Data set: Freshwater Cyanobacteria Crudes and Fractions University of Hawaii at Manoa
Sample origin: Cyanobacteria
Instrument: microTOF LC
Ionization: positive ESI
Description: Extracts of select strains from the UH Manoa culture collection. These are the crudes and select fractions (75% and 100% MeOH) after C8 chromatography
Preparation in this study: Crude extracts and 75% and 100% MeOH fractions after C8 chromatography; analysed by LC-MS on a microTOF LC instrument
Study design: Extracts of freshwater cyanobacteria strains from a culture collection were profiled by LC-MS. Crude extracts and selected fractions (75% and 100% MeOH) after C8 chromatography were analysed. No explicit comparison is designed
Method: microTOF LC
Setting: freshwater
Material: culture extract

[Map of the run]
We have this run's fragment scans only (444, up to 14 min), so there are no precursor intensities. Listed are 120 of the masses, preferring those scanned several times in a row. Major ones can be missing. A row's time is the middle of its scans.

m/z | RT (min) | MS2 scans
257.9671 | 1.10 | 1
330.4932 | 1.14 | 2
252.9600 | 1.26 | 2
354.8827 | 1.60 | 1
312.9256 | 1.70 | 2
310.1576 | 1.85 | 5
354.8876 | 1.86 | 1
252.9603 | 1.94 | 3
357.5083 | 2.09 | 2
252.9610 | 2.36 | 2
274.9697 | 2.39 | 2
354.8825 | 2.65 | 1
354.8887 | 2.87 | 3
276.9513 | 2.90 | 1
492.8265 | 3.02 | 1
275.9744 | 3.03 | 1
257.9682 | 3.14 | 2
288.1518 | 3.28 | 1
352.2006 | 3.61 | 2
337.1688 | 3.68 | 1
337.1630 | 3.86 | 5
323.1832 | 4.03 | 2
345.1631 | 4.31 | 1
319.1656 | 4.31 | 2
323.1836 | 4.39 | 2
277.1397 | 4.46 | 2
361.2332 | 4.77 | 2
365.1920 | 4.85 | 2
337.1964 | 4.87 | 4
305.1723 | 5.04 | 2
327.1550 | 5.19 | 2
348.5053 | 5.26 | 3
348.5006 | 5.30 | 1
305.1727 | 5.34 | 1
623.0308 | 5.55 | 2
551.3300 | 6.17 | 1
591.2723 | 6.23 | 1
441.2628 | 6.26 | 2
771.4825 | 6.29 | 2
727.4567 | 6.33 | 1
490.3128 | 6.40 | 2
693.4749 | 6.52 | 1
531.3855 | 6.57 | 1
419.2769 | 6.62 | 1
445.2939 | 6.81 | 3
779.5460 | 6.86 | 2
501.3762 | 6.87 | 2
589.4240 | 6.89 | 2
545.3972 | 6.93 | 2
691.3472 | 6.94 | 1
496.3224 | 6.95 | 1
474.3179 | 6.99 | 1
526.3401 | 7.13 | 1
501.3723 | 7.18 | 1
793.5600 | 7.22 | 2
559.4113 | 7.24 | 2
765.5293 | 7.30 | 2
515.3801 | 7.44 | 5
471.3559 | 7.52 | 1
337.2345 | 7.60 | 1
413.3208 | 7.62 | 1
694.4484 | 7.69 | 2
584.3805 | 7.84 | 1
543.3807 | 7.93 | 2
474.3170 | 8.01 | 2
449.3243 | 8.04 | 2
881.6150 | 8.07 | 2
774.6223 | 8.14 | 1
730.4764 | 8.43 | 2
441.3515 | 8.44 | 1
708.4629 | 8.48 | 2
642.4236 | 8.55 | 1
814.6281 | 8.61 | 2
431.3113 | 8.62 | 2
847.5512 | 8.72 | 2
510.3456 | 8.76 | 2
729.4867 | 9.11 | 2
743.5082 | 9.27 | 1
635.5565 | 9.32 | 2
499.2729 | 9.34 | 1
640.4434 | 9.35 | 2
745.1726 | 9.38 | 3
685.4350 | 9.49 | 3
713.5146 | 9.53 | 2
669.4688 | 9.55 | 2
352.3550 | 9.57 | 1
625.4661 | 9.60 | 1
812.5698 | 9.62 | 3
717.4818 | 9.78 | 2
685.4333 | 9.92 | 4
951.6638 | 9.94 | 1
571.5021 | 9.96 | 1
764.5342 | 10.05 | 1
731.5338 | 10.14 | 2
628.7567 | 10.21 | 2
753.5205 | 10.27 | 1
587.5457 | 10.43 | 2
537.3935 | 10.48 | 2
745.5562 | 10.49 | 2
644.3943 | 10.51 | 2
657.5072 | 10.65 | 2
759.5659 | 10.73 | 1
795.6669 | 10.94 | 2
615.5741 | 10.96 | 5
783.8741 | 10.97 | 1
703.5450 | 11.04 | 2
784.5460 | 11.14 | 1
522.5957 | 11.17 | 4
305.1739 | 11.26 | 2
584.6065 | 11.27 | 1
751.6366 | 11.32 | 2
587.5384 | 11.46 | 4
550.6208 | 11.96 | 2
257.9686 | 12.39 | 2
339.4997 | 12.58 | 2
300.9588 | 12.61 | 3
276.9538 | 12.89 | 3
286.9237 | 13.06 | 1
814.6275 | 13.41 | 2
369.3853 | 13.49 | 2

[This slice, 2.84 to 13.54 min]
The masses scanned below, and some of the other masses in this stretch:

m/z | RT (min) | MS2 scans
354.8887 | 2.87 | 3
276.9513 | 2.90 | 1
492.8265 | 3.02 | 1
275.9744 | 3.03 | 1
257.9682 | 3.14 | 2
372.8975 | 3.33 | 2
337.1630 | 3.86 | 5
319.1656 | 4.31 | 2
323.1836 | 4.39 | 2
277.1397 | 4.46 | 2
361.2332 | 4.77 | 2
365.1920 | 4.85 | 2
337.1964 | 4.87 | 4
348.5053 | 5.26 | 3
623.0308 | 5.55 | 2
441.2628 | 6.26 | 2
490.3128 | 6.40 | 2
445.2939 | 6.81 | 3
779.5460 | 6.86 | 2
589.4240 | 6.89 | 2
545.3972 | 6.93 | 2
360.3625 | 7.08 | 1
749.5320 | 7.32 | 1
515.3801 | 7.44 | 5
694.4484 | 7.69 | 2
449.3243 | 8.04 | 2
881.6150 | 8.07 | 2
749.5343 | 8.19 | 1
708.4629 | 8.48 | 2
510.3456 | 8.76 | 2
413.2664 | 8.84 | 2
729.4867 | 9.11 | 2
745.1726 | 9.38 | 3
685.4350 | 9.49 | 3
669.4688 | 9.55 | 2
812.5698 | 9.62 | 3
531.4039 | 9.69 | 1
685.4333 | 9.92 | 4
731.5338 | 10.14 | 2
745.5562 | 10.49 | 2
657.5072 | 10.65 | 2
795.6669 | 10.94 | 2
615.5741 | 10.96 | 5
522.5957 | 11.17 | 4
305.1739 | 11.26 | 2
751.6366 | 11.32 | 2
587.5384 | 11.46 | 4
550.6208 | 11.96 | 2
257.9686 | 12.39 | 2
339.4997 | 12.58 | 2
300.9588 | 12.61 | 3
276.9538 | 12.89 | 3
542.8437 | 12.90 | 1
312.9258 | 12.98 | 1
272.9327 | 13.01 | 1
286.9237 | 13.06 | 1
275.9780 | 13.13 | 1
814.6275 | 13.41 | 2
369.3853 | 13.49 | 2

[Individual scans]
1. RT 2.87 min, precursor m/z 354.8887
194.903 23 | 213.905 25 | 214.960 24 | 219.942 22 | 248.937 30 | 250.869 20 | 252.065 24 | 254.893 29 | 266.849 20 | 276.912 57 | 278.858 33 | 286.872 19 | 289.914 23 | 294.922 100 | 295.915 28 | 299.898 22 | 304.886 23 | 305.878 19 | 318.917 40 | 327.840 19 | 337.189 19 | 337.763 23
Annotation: Likely inorganic or metal-containing ion. Estimated probability 0.65.

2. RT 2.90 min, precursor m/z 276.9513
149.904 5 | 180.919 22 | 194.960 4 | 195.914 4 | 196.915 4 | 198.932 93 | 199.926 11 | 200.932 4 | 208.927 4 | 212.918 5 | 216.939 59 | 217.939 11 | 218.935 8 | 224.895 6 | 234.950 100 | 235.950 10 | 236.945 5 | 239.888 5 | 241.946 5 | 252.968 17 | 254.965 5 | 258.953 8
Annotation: Likely inorganic or metal-containing ion. Estimated probability 0.80.

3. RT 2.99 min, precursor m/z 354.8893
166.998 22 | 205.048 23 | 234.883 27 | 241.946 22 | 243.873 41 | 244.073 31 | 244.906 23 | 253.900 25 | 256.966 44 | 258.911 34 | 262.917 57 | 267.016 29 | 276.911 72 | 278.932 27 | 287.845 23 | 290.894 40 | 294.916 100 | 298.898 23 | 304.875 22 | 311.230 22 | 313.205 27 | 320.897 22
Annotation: Likely inorganic or metal-containing ion. Estimated probability 0.65.

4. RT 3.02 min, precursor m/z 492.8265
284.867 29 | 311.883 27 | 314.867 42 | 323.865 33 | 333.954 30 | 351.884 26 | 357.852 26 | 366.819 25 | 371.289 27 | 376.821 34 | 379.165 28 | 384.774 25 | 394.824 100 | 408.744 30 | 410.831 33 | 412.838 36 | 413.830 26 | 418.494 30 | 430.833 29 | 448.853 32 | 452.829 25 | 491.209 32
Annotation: Likely inorganic or metal-containing ion. Estimated probability 0.65.

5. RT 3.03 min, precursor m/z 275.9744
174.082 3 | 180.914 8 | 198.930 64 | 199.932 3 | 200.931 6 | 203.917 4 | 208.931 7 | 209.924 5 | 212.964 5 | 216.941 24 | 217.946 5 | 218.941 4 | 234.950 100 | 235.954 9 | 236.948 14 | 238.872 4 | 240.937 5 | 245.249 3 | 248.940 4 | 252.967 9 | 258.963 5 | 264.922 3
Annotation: Likely inorganic or metal-containing ion. Estimated probability 0.65.

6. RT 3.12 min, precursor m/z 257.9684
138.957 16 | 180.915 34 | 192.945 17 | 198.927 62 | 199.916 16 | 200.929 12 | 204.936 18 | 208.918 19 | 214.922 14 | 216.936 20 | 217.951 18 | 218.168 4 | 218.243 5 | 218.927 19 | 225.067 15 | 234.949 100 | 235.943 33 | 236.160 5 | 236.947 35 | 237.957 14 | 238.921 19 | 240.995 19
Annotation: Likely inorganic or metal-containing ion. Estimated probability 0.65.

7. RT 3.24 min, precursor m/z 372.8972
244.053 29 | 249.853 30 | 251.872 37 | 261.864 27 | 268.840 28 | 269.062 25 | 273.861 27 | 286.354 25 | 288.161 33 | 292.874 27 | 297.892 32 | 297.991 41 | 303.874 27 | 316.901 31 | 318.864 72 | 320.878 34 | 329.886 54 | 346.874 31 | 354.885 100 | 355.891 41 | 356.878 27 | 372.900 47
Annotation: Likely inorganic or metal-containing ion. Estimated probability 0.65.

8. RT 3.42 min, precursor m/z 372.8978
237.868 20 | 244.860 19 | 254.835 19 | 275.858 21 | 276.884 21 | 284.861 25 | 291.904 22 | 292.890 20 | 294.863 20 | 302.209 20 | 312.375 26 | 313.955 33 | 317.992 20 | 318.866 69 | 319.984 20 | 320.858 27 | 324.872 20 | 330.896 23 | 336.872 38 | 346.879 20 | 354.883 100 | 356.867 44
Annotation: Likely inorganic or metal-containing ion. Estimated probability 0.65.

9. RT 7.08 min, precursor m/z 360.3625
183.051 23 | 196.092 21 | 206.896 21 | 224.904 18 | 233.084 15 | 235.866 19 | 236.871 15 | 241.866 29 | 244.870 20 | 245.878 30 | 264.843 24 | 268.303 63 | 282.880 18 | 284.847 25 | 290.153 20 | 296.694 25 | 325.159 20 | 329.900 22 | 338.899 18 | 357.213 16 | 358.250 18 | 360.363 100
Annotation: Ion formula probably C25H46N+. Some main peaks are unassigned, so the spectrum may be mixed.

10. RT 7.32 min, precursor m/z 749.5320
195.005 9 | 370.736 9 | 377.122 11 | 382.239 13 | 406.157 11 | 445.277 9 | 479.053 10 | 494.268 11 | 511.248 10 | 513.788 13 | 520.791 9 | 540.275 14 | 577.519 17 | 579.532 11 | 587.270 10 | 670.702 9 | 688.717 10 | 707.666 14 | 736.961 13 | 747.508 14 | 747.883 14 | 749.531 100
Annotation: Ion formula probably C40H78O10P+.

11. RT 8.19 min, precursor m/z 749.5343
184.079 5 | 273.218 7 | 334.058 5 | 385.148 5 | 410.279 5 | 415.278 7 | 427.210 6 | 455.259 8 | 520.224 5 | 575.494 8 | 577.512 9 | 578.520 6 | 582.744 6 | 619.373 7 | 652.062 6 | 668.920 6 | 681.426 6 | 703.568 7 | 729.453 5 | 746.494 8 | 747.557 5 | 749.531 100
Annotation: C40H78O10P+; most likely C40H77O10P as [M+H]+. No structure assigned.

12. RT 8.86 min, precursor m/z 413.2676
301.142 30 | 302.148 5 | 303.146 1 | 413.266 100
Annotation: Likely Dioctyl Phthalate, CCCCCCCCOC(=O)c1ccccc1C(=O)OCCCCCCCC or a close isomer (C24H38O4, [M+Na]+). Estimated probability 0.80. Class: Benzene and substituted derivatives.
Candidates for C24H38O4 [M+Na]+, with the chance of each:
Dioctyl Phthalate, CCCCCCCCOC(=O)c1ccccc1C(=O)OCCCCCCCC: 0.43
Diisooctyl phthalate, CC(C)CCCCCOC(=O)c1ccccc1C(=O)OCCCCCC(C)C: 0.07
2-O-(2-ethylhexyl) 1-O-octyl benzene-1,2-dicarboxylate, CCCCCCCCOC(=O)c1ccccc1C(=O)OCC(CC)CCCC: 0.05
not listed: 0.45

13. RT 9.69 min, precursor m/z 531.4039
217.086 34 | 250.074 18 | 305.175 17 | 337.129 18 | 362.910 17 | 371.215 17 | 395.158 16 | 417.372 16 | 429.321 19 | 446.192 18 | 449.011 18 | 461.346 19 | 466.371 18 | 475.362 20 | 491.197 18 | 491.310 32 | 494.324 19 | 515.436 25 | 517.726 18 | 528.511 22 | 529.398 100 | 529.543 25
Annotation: Ion formula probably C33H55O5+. Some main peaks are unassigned, so the spectrum may be mixed.

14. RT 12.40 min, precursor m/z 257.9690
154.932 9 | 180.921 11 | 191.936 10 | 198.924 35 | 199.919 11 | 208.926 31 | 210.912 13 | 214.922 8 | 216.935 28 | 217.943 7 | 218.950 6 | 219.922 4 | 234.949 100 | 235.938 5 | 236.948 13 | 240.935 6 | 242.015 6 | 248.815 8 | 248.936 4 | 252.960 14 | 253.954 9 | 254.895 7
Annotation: Likely inorganic or metal-containing ion. Estimated probability 0.65.

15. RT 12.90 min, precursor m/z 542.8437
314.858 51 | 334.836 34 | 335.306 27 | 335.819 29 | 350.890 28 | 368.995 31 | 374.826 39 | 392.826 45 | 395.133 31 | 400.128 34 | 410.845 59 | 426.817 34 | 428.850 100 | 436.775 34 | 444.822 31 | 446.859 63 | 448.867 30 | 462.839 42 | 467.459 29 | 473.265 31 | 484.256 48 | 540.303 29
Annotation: Likely inorganic or metal-containing ion. Estimated probability 0.65.

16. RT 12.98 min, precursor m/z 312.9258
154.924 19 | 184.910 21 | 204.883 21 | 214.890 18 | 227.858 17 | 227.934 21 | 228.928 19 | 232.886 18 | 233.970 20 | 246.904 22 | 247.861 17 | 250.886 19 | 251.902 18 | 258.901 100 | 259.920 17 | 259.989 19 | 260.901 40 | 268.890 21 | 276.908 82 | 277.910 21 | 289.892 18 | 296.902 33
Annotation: Likely inorganic or metal-containing ion. Estimated probability 0.65.

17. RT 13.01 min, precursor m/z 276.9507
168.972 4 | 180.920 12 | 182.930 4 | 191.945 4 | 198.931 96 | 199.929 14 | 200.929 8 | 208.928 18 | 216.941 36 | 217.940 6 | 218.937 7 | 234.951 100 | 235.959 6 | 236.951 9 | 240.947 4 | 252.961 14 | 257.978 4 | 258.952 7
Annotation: Likely inorganic or metal-containing ion. Estimated probability 0.80.

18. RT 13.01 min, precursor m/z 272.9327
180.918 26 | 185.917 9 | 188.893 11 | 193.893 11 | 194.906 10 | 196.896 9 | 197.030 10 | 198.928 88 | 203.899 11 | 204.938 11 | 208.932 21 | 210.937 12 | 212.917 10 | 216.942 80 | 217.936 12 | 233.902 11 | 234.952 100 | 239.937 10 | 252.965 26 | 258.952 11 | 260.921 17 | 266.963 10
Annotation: Likely inorganic or metal-containing ion. Estimated probability 0.65.

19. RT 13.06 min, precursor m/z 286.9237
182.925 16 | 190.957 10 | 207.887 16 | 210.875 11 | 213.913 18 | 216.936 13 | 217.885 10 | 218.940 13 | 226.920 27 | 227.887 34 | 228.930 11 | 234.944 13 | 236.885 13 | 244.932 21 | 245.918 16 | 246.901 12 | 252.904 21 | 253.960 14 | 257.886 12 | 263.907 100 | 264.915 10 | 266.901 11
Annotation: Likely inorganic or metal-containing ion. Estimated probability 0.65.

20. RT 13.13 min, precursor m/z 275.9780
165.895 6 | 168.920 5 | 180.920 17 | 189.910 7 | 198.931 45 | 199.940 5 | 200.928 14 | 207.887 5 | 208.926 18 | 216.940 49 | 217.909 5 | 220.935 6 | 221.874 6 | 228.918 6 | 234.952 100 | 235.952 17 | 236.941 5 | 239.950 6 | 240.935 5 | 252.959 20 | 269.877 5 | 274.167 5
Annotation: Likely inorganic or metal-containing ion. Estimated probability 0.65.

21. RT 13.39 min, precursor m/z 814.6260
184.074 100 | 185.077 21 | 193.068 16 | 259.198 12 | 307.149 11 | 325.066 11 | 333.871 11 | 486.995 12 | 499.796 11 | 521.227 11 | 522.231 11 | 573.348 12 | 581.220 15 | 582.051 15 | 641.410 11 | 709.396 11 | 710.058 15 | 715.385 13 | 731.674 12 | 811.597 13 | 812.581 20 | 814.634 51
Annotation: Ion formula probably C46H89NO8P+. This scan alone may not settle the call.

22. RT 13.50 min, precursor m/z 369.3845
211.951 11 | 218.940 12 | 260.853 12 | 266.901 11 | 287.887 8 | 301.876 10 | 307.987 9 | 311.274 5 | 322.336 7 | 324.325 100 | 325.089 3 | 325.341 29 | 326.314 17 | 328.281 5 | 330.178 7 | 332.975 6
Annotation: Ion formula probably C23H49N2O+.

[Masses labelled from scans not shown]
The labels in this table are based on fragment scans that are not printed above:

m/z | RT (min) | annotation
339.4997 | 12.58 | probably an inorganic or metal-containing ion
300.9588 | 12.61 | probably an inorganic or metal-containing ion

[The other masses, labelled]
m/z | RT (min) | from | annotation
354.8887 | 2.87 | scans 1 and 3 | probably an inorganic or metal-containing ion
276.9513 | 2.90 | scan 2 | probably an inorganic or metal-containing ion
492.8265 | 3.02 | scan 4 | probably an inorganic or metal-containing ion
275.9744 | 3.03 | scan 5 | probably an inorganic or metal-containing ion
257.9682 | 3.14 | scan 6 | probably an inorganic or metal-containing ion
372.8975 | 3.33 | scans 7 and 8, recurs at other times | probably an inorganic or metal-containing ion (perhaps background, or a peak's tail)
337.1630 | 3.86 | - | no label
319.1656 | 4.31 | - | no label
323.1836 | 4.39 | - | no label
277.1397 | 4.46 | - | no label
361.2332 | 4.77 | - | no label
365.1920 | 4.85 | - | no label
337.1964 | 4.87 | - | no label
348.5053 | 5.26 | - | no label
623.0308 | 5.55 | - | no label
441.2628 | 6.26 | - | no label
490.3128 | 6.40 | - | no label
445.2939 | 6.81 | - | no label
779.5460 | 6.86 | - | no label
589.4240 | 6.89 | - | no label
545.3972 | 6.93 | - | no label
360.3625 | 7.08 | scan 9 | tentatively C25H46N+ (the spectrum may be mixed)
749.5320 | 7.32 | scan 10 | tentatively C40H78O10P+
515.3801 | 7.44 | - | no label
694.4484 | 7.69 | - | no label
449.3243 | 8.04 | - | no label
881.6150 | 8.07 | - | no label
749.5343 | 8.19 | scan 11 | probably C40H77O10P [M+H]+
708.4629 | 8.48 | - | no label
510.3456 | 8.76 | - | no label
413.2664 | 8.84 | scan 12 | likely Dioctyl Phthalate or an isomer, C24H38O4 [M+Na]+, usually a lab contaminant
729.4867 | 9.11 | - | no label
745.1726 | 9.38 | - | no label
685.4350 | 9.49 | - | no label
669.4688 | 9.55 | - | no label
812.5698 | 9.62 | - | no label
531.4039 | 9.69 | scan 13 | tentatively C33H55O5+ (the spectrum may be mixed)
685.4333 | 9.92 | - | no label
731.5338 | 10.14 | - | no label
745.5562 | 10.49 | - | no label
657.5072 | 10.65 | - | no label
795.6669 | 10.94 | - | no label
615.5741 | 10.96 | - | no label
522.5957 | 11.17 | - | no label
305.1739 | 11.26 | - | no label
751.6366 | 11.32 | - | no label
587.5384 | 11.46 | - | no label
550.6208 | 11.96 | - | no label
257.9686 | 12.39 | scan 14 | probably an inorganic or metal-containing ion
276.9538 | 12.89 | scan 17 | probably an inorganic or metal-containing ion
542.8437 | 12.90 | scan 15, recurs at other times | probably an inorganic or metal-containing ion (perhaps background, or a peak's tail)
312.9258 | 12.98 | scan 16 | probably an inorganic or metal-containing ion
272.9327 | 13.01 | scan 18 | probably an inorganic or metal-containing ion
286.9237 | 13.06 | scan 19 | probably an inorganic or metal-containing ion
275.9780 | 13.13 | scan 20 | probably an inorganic or metal-containing ion
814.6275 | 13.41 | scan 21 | tentatively C46H89NO8P+
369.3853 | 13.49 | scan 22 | tentatively C23H49N2O+